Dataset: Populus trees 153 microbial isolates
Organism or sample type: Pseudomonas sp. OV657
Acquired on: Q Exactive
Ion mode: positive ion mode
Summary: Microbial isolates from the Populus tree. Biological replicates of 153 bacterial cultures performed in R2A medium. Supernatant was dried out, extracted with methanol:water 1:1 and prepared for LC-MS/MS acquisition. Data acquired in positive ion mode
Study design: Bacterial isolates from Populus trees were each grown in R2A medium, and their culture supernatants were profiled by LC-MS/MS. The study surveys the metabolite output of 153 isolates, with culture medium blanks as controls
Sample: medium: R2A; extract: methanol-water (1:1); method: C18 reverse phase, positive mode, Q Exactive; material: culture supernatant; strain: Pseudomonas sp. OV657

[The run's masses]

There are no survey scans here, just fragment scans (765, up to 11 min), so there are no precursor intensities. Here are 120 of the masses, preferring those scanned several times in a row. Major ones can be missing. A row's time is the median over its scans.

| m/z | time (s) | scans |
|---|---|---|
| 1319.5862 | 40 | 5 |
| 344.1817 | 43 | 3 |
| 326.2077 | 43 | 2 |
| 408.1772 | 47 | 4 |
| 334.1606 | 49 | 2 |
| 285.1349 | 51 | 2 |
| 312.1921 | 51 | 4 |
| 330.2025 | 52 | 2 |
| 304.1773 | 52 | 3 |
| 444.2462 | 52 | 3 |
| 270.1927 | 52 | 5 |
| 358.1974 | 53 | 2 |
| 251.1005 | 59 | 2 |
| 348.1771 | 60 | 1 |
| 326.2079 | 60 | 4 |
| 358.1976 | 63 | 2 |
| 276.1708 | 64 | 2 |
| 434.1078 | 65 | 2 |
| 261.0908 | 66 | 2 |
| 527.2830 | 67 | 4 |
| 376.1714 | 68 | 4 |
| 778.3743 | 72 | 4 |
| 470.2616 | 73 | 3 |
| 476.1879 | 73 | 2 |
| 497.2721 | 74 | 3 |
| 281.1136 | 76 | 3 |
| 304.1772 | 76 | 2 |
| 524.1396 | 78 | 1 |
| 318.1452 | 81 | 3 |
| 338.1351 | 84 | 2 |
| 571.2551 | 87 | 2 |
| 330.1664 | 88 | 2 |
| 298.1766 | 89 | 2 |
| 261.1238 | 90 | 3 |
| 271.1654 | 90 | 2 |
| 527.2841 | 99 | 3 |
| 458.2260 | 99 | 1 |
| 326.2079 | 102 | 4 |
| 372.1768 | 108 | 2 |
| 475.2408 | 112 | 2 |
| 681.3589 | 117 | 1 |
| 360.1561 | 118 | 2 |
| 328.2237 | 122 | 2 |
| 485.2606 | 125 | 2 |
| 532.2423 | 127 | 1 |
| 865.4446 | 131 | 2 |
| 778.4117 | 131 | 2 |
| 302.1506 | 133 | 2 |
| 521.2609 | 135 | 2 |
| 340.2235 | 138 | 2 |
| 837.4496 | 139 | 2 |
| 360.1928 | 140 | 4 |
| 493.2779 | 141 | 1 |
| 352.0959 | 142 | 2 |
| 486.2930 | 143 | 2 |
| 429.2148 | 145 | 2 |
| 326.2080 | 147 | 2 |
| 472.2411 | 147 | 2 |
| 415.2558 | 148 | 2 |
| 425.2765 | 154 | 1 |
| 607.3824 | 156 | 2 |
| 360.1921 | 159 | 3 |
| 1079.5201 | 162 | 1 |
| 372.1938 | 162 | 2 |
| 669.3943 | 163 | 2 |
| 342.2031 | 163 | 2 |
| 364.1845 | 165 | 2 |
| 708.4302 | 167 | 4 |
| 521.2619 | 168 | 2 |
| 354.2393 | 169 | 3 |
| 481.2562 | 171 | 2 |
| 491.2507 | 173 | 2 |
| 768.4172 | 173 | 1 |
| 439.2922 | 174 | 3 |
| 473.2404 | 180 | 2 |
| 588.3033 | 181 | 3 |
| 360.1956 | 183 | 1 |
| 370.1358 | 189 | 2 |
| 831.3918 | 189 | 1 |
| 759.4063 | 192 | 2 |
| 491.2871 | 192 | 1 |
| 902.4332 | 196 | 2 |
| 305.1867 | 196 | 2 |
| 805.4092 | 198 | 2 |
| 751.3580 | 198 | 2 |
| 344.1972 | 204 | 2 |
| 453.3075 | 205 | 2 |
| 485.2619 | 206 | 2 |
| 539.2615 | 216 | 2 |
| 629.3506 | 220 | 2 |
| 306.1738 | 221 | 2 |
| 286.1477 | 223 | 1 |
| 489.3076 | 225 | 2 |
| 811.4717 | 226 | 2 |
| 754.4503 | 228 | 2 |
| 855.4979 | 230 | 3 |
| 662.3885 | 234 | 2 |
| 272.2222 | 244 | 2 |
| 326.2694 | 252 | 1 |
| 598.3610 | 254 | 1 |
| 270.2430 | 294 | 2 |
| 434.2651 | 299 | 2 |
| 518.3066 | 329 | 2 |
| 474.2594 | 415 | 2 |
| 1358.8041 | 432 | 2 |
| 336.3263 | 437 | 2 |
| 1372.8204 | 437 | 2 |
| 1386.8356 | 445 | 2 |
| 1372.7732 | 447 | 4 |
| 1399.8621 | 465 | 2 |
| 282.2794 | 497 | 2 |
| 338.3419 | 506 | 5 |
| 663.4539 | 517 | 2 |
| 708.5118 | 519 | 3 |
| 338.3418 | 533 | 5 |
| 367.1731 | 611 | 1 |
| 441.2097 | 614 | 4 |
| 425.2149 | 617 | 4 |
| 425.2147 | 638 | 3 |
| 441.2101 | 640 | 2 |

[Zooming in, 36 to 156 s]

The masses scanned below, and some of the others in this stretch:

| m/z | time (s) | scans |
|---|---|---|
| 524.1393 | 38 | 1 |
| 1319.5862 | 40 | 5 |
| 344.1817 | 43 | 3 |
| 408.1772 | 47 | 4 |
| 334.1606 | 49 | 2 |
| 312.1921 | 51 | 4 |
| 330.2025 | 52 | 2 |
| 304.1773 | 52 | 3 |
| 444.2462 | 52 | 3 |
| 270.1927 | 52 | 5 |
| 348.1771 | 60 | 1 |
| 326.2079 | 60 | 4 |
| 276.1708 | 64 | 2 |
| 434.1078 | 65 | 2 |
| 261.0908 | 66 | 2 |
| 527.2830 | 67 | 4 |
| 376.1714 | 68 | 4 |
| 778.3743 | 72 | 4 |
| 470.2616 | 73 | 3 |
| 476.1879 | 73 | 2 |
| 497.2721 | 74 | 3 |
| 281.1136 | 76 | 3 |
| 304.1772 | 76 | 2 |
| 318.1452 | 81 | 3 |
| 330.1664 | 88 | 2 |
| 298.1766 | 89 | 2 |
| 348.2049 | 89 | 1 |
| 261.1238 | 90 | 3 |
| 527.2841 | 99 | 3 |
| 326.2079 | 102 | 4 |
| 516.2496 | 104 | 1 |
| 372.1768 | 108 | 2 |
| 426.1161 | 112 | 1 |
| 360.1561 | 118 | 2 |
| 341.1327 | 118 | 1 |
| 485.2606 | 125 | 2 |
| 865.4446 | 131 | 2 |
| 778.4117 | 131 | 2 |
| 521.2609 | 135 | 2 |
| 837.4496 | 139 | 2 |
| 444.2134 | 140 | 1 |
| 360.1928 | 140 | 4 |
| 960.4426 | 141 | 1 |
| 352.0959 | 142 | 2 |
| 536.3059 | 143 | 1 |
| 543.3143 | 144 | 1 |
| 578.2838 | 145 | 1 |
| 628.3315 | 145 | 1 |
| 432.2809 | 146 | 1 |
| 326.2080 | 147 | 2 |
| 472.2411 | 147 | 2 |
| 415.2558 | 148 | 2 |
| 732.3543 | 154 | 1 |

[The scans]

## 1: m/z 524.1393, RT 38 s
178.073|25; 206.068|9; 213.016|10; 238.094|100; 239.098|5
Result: No confident formula. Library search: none.

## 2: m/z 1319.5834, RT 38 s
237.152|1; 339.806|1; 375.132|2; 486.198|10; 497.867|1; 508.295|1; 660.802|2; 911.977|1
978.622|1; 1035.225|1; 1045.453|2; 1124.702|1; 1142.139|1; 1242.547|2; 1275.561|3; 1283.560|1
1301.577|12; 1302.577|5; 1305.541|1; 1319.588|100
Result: Neutral losses: H2O to 1301.577, 2 H2O to 1283.560. No confident formula. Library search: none.

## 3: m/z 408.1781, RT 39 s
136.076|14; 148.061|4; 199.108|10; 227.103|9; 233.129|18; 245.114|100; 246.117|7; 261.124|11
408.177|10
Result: [M+H]+ of C19H25N3O7; a weak lead is Tyr-Pro-Glu, NC(Cc1ccc(O)cc1)C(=O)N1CCCC1C(=O)NC(CCC(=O)O)C(=O)O or something close to it.
Possible structures for C19H25N3O7 [M+H]+ (probability): Tyr-Pro-Glu, NC(Cc1ccc(O)cc1)C(=O)N1CCCC1C(=O)NC(CCC(=O)O)C(=O)O: 0.34; other: 0.66
Peaks: 408.177 C19H26N3O7+ (precursor); 261.124 C14H17N2O3+; 245.114 C10H17N2O5+; 233.129 C13H17N2O2+; 227.103 C10H15N2O4+; 199.108 C9H15N2O3+; 148.061 C5H10NO4+; 136.076 C8H10NO+

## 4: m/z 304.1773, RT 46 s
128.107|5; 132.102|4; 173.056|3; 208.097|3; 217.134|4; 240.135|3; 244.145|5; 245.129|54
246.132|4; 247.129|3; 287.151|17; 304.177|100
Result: [M+H]+ of C15H21N5O2; a weak lead is N=C(N)NCCCC1NC(=O)C(Cc2ccccc2)NC1=O or something close to it. Likely class: Carboxylic acids and derivatives.
Peaks: 304.177 C15H22N5O2+ (precursor); 287.151 C15H19N4O2+; 245.129 C14H17N2O2+; 244.145 C14H18N3O+; 217.134 C13H17N2O+; 132.102 C6H14NO2+; 128.107 C7H14NO+

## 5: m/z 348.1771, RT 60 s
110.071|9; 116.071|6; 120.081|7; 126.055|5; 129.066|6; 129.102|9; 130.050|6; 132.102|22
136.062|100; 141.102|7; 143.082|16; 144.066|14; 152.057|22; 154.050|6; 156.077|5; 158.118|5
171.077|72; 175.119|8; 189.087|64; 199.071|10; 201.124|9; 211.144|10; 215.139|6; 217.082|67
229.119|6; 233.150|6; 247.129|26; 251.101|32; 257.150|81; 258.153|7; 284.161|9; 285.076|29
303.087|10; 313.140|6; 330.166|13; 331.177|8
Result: Ion C14H26N3O7+, likely [M+H]+ of C14H25N3O7; structure open.
Peaks: 330.166 C14H24N3O6+; 313.140 C14H21N2O6+; 284.161 C13H22N3O4+; 257.150 C12H21N2O4+; 247.129 C10H19N2O5+; 233.150 C10H21N2O4+; 229.119 C10H17N2O4+; 217.082 C8H13N2O5+; 215.139 C10H19N2O3+; 211.144 C11H19N2O2+; 201.124 C9H17N2O3+; 199.071 C8H11N2O4+; 189.087 C7H13N2O4+; 171.077 C7H11N2O3+; 158.118 C8H16NO2+; 156.077 C6H10N3O2+; 154.050 C7H8NO3+; 144.066 C6H10NO3+; 143.082 C6H11N2O2+; 141.102 C7H13N2O+; 132.102 C6H14NO2+; 130.050 C5H8NO3+; 129.102 C6H13N2O+; 129.066 C5H9N2O2+; 126.055 C6H8NO2+; 120.081 C8H10N+; 116.071 C5H10NO2+; 110.071 C5H8N3+

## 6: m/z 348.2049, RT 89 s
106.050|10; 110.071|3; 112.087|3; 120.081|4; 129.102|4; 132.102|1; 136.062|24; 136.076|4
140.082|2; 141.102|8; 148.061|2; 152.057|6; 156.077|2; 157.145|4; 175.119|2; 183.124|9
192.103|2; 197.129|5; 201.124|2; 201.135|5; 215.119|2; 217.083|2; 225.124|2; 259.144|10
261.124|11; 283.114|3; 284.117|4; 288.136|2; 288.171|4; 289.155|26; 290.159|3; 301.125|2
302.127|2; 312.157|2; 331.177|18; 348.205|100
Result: Low-mass fragments fit 157.145 C7H17N4+, 156.077 C6H10N3O2+, 148.061 C5H10NO4+, 141.102 C7H13N2O+, 140.082 C6H10N3O+, 136.076 C8H10NO+, 136.062 C5H6N5+, 132.102 C6H14NO2+, 129.102 C6H13N2O+, 120.081 C8H10N+, 112.087 C5H10N3+, 110.071 C5H8N3+, 106.050 C3H8NO3+. Often a marker: 136.062 (protonated adenine); isomers are possible. No confident formula. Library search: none.

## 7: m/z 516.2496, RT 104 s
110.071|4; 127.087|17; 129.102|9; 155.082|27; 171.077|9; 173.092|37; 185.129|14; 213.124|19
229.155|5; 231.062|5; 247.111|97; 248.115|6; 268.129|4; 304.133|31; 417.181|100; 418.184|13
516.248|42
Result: Ion C22H38N5O7S+, likely [M+H]+ of C22H37N5O7S; structure open.
Peaks: 516.248 C22H38N5O7S+ (precursor); 417.181 C17H29N4O6S+; 268.129 C12H18N3O4+; 231.062 C8H11N2O6+; 229.155 C11H21N2O3+; 213.124 C10H17N2O3+; 185.129 C9H17N2O2+; 173.092 C7H13N2O3+; 171.077 C7H11N2O3+; 155.082 C7H11N2O2+; 129.102 C6H13N2O+; 127.087 C6H11N2O+; 110.071 C5H8N3+

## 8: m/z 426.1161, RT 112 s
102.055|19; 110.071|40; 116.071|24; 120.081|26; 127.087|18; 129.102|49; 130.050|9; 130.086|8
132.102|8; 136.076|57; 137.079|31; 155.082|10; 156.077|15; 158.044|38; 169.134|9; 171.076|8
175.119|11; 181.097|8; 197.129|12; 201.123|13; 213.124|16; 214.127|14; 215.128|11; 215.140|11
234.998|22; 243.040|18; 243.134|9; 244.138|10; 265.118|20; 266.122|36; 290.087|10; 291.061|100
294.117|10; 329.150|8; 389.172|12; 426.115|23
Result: Tentative composition C14H22N5NaO7P+. Another ion of the same compound would help confirm this.
Peaks: 426.115 C14H22N5NaO7P+ (precursor); 294.117 C10H17N5NaO4+; 266.122 C9H17N5NaO3+; 214.127 C6H17N5NaO2+; 197.129 C10H17N2O2+; 181.097 C9H13N2O2+; 175.119 C6H15N4O2+; 169.134 C9H17N2O+; 156.077 C6H10N3O2+; 155.082 C7H11N2O2+; 137.079 C4H10N4Na+; 136.076 C8H10NO+; 132.102 C6H14NO2+; 130.086 C6H12NO2+; 129.102 C6H13N2O+; 127.087 C6H11N2O+; 120.081 C8H10N+; 116.071 C5H10NO2+; 110.071 C5H8N3+; 102.055 C4H8NO2+

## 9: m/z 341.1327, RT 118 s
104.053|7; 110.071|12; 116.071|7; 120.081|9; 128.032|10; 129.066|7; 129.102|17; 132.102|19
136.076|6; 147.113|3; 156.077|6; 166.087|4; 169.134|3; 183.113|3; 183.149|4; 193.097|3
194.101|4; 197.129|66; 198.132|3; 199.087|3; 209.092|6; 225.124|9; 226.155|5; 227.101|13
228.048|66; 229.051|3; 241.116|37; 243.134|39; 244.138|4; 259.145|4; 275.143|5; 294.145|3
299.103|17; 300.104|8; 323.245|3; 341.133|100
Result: Low-mass fragments fit 156.077 C6H10N3O2+, 147.113 C6H15N2O2+, 136.076 C8H10NO+, 132.102 C6H14NO2+, 129.102 C6H13N2O+, 129.066 C5H9N2O2+, 120.081 C8H10N+, 116.071 C5H10NO2+, 110.071 C5H8N3+. Often a marker: 110.071 (histidine immonium); isomers are possible. No confident formula. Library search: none.

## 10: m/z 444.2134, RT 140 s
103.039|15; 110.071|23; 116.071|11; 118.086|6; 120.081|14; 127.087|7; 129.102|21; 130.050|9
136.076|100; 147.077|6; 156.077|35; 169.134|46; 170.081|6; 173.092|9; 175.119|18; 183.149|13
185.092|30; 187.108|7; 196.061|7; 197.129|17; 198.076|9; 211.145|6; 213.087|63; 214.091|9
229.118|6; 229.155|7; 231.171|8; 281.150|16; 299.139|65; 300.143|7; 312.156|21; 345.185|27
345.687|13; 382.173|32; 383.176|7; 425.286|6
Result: [M+H]+ of C23H29N3O6; a weak lead is Tyr-Tyr-Val, CC(C)C(NC(=O)C(Cc1ccc(O)cc1)NC(=O)C(N)Cc1ccc(O)cc1)C(=O)O or something close to it.
Peaks: 345.185 C22H23N3O+•; 312.156 C14H22N3O5+; 299.139 C17H19N2O3+; 281.150 C14H21N2O4+; 231.171 C11H23N2O3+; 229.155 C11H21N2O3+; 229.118 C10H17N2O4+; 213.087 C9H13N2O4+; 211.145 C11H19N2O2+; 198.076 C9H12NO4+; 197.129 C10H17N2O2+; 196.061 C9H10NO4+; 187.108 C8H15N2O3+; 185.092 C8H13N2O3+; 183.149 C10H19N2O+; 173.092 C7H13N2O3+; 170.081 C8H12NO3+; 169.134 C9H17N2O+; 156.077 C6H10N3O2+; 147.077 C5H11N2O3+; 136.076 C8H10NO+; 130.050 C5H8NO3+; 129.102 C6H13N2O+; 127.087 C6H11N2O+; 120.081 C8H10N+; 118.086 C5H12NO2+; 116.071 C5H10NO2+; 110.071 C5H8N3+; 103.039 C4H7O3+

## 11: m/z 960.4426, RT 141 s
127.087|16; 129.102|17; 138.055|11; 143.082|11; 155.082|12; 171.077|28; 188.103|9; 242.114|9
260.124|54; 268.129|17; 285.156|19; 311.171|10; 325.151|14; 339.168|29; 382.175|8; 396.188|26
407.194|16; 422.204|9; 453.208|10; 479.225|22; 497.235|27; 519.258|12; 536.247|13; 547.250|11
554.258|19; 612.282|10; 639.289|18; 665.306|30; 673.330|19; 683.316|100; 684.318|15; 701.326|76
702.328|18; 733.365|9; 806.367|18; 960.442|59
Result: Low-mass fragments fit 171.077 C7H11N2O3+, 155.082 C7H11N2O2+, 143.082 C6H11N2O2+, 138.055 C7H8NO2+, 129.102 C6H13N2O+, 127.087 C6H11N2O+. No confident formula. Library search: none.

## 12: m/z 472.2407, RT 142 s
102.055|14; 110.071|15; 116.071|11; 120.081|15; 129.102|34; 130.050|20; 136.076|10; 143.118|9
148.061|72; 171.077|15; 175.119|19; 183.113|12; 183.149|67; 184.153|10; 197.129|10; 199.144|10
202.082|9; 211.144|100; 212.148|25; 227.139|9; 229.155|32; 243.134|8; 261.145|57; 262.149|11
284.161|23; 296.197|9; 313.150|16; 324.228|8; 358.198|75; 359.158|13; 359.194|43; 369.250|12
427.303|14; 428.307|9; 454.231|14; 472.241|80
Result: Tentative composition C20H34N5O8+.
Peaks: 472.241 C20H34N5O8+ (precursor); 454.231 C20H32N5O7+; 369.250 C18H33N4O4+; 359.194 C15H27N4O6+; 358.198 C16H28N3O6+; 324.228 C17H30N3O3+; 313.150 C13H21N4O5+; 296.197 C15H26N3O3+; 284.161 C13H22N3O4+; 261.145 C11H21N2O5+; 243.134 C11H19N2O4+; 229.155 C11H21N2O3+; 227.139 C11H19N2O3+; 211.144 C11H19N2O2+; 202.082 C7H12N3O4+; 199.144 C10H19N2O2+; 197.129 C10H17N2O2+; 183.149 C10H19N2O+; 183.113 C9H15N2O2+; 175.119 C6H15N4O2+; 171.077 C7H11N2O3+; 148.061 C5H10NO4+; 143.118 C7H15N2O+; 136.076 C8H10NO+; 130.050 C5H8NO3+; 129.102 C6H13N2O+; 120.081 C8H10N+; 116.071 C5H10NO2+; 110.071 C5H8N3+; 102.055 C4H8NO2+

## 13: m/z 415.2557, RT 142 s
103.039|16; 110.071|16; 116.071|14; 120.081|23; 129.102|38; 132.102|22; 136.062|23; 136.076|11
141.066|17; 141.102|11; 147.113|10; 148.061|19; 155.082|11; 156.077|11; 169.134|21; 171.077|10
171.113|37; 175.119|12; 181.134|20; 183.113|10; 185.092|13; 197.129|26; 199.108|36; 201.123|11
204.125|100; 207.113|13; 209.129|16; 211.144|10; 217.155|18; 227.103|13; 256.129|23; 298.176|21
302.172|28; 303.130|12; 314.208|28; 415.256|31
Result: Ion C19H35N4O6+, likely [M+H]+ of C19H34N4O6; structure open.
Peaks: 415.256 C19H35N4O6+ (precursor); 314.208 C15H28N3O4+; 303.130 C11H19N4O6+; 302.172 C13H24N3O5+; 298.176 C14H24N3O4+; 256.129 C11H18N3O4+; 227.103 C10H15N2O4+; 217.155 C10H21N2O3+; 211.144 C11H19N2O2+; 209.129 C11H17N2O2+; 207.113 C11H15N2O2+; 201.123 C9H17N2O3+; 199.108 C9H15N2O3+; 197.129 C10H17N2O2+; 185.092 C8H13N2O3+; 183.113 C9H15N2O2+; 181.134 C10H17N2O+; 175.119 C6H15N4O2+; 171.113 C8H15N2O2+; 171.077 C7H11N2O3+; 169.134 C9H17N2O+; 156.077 C6H10N3O2+; 155.082 C7H11N2O2+; 148.061 C5H10NO4+; 147.113 C6H15N2O2+; 141.102 C7H13N2O+; 141.066 C6H9N2O2+; 136.076 C8H10NO+; 132.102 C6H14NO2+; 129.102 C6H13N2O+; 120.081 C8H10N+; 116.071 C5H10NO2+; 110.071 C5H8N3+; 103.039 C4H7O3+

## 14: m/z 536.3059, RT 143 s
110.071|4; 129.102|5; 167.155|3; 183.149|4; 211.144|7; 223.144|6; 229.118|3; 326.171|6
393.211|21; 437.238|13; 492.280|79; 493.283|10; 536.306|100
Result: Tentative composition C24H43N5NaO7+.
Peaks: 536.306 C24H43N5NaO7+ (precursor); 492.280 C22H39N5NaO6+; 437.238 C19H34N4NaO6+; 393.211 C17H30N4NaO5+; 326.171 C15H24N3O5+; 229.118 C10H17N2O4+; 223.144 C12H19N2O2+; 211.144 C11H19N2O2+; 183.149 C10H19N2O+; 167.155 C10H19N2+; 129.102 C6H13N2O+; 110.071 C5H8N3+

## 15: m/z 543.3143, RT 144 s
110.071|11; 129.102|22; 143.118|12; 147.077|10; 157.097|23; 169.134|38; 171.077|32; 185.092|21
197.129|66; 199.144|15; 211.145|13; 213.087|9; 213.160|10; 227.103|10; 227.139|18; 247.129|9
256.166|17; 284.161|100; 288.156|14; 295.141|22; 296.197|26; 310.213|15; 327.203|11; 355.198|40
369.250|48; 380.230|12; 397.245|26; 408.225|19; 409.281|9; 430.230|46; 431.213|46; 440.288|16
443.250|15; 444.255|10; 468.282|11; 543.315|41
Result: Ion C24H43N6O8+, likely [M+H]+ of C24H42N6O8; structure open.
Peaks: 543.315 C24H43N6O8+ (precursor); 468.282 C22H38N5O6+; 443.250 C20H35N4O7+; 440.288 C21H38N5O5+; 431.213 C18H31N4O8+; 430.230 C18H32N5O7+; 408.225 C19H30N5O5+; 397.245 C19H33N4O5+; 355.198 C16H27N4O5+; 327.203 C15H27N4O4+; 310.213 C16H28N3O3+; 296.197 C15H26N3O3+; 295.141 C13H19N4O4+; 288.156 C12H22N3O5+; 284.161 C13H22N3O4+; 256.166 C12H22N3O3+; 247.129 C10H19N2O5+; 227.139 C11H19N2O3+; 227.103 C10H15N2O4+; 213.160 C11H21N2O2+; 213.087 C9H13N2O4+; 211.145 C11H19N2O2+; 199.144 C10H19N2O2+; 197.129 C10H17N2O2+; 185.092 C8H13N2O3+; 171.077 C7H11N2O3+; 169.134 C9H17N2O+; 157.097 C7H13N2O2+; 147.077 C5H11N2O3+; 143.118 C7H15N2O+; 129.102 C6H13N2O+; 110.071 C5H8N3+

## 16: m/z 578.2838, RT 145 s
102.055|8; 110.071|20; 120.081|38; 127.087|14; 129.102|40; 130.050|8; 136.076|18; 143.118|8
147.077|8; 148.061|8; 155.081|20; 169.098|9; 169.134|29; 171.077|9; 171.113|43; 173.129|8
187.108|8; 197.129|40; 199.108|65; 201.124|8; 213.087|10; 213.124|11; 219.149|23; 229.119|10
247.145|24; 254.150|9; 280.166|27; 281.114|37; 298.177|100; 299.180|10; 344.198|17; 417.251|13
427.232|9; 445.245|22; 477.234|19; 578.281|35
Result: Tentative composition C27H40N5O9+. A better scan would help confirm this.
Peaks: 578.281 C27H40N5O9+ (precursor); 477.234 C23H33N4O7+; 427.232 C22H35O8+; 417.251 C22H33N4O4+; 298.177 C14H24N3O4+; 281.114 C13H17N2O5+; 280.166 C14H22N3O3+; 254.150 C12H20N3O3+; 247.145 C14H19N2O2+; 229.119 C10H17N2O4+; 219.149 C13H19N2O+; 213.124 C10H17N2O3+; 213.087 C9H13N2O4+; 201.124 C9H17N2O3+; 199.108 C9H15N2O3+; 197.129 C10H17N2O2+; 187.108 C8H15N2O3+; 173.129 C8H17N2O2+; 171.113 C8H15N2O2+; 171.077 C7H11N2O3+; 169.134 C9H17N2O+; 169.098 C8H13N2O2+; 155.081 C7H11N2O2+; 148.061 C5H10NO4+; 147.077 C5H11N2O3+; 143.118 C7H15N2O+; 136.076 C8H10NO+; 130.050 C5H8NO3+; 129.102 C6H13N2O+; 127.087 C6H11N2O+; 120.081 C8H10N+; 110.071 C5H8N3+; 102.055 C4H8NO2+

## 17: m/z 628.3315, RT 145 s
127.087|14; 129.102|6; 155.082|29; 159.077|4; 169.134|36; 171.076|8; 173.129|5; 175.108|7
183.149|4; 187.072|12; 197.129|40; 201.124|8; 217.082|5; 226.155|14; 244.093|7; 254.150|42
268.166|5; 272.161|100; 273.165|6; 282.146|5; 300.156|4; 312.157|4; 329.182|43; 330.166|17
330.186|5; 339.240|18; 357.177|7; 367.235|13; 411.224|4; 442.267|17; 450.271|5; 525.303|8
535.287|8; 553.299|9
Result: Low-mass fragments fit 173.129 C8H17N2O2+, 171.076 C7H11N2O3+, 169.134 C9H17N2O+, 155.082 C7H11N2O2+, 129.102 C6H13N2O+, 127.087 C6H11N2O+. No confident formula. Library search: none.

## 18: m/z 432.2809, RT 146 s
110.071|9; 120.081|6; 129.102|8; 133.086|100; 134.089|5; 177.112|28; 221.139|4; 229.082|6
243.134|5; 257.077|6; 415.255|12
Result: Comes out with scan 13, and the two masses fit one molecule, C19H34N4O6, as [M+H]+ there and [M+NH4]+ here. Without that clue: [M+NH4]+ of C18H38O10; probably Nonaethylene glycol, OCCOCCOCCOCCOCCOCCOCCOCCOCCO or a near isomer. Likely class: Organooxygen compounds.
Possible structures for C18H38O10 [M+NH4]+ (probability): Nonaethylene glycol, OCCOCCOCCOCCOCCOCCOCCOCCOCCO: 0.37; other: 0.63
Peaks: 415.255 C18H39O10+; 221.139 C10H21O5+; 177.112 C8H17O4+; 133.086 C6H13O3+

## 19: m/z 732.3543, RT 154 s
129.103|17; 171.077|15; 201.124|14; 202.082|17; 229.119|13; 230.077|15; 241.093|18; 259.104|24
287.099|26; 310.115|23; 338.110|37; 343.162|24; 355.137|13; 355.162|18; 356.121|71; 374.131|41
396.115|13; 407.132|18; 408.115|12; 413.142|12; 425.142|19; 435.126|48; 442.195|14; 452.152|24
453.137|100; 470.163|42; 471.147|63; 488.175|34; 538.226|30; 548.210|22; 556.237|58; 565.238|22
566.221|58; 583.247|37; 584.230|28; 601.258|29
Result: Tentative composition C32H51N7NaO11+. Another ion of the same compound would help confirm this.
Peaks: 601.258 C26H38N6NaO9+; 583.247 C26H36N6NaO8+; 566.221 C23H32N7O10+; 408.115 C16H18N5O8+; 338.110 C13H16N5O6+; 310.115 C12H16N5O5+; 287.099 C10H15N4O6+; 259.104 C9H15N4O5+; 241.093 C9H13N4O4+; 230.077 C8H12N3O5+; 229.119 C10H17N2O4+; 201.124 C9H17N2O3+; 171.077 C7H11N2O3+; 129.103 C6H13N2O+

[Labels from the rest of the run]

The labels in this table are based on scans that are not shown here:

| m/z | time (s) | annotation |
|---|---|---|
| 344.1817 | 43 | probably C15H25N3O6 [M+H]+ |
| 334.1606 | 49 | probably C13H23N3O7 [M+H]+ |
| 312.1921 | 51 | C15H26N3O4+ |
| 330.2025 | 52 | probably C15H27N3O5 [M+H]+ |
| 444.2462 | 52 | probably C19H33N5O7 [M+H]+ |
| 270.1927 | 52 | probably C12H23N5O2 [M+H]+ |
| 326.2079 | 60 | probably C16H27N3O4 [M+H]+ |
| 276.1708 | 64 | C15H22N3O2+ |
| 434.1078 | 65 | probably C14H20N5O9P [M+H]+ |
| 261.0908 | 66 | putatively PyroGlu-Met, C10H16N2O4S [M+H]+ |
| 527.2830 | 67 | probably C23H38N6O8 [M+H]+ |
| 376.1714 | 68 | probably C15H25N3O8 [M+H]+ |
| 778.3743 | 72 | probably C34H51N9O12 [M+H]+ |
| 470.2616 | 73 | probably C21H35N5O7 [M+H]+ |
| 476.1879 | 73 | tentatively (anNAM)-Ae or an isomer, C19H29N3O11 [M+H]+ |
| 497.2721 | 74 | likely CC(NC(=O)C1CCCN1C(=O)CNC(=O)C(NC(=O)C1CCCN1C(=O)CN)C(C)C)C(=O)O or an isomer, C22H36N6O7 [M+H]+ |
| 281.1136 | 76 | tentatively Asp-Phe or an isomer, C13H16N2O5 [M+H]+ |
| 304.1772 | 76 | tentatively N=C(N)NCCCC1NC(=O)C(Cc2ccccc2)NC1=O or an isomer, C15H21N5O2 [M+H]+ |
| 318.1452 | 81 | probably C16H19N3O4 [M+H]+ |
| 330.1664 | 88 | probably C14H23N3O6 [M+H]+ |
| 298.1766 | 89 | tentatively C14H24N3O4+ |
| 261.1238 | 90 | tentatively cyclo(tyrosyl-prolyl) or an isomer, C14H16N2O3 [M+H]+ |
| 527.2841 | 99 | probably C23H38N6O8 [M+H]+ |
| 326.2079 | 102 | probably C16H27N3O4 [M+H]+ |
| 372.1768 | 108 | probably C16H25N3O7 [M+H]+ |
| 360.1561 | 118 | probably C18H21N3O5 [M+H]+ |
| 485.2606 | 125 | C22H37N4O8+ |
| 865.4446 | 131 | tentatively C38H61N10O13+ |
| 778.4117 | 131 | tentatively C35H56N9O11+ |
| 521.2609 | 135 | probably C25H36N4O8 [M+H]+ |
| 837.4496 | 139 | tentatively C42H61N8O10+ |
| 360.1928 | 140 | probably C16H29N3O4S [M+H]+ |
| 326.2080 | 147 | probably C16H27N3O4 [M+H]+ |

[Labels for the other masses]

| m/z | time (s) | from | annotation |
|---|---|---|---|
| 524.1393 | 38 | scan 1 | unknown |
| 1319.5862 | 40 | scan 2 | unknown |
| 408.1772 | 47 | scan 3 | tentatively Tyr-Pro-Glu or an isomer, C19H25N3O7 [M+H]+ |
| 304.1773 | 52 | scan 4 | tentatively N=C(N)NCCCC1NC(=O)C(Cc2ccccc2)NC1=O or an isomer, C15H21N5O2 [M+H]+ |
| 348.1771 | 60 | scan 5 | probably C14H25N3O7 [M+H]+ |
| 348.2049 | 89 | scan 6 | unknown |
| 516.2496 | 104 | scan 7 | probably C22H37N5O7S [M+H]+ |
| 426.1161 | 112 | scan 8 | tentatively C14H22N5NaO7P+ |
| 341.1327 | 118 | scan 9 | unknown |
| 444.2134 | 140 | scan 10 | tentatively Tyr-Tyr-Val or an isomer, C23H29N3O6 [M+H]+ |
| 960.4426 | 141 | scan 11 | unknown |
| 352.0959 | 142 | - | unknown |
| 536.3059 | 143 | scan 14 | tentatively C24H43N5NaO7+ |
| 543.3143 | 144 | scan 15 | probably C24H42N6O8 [M+H]+ |
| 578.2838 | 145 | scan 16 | tentatively C27H40N5O9+ |
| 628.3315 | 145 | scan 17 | unknown |
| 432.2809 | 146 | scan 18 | likely Nonaethylene glycol or an isomer, C18H38O10 [M+NH4]+, usually a lab contaminant |
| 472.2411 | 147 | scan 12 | tentatively C20H34N5O8+ |
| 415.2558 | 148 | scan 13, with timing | probably C19H34N4O6 [M+H]+, though it may just be [M+H]+ of the molecule that gives 432.2809 (likely Nonaethylene glycol or an isomer), usually a lab contaminant |
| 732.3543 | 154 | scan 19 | tentatively C32H51N7NaO11+ |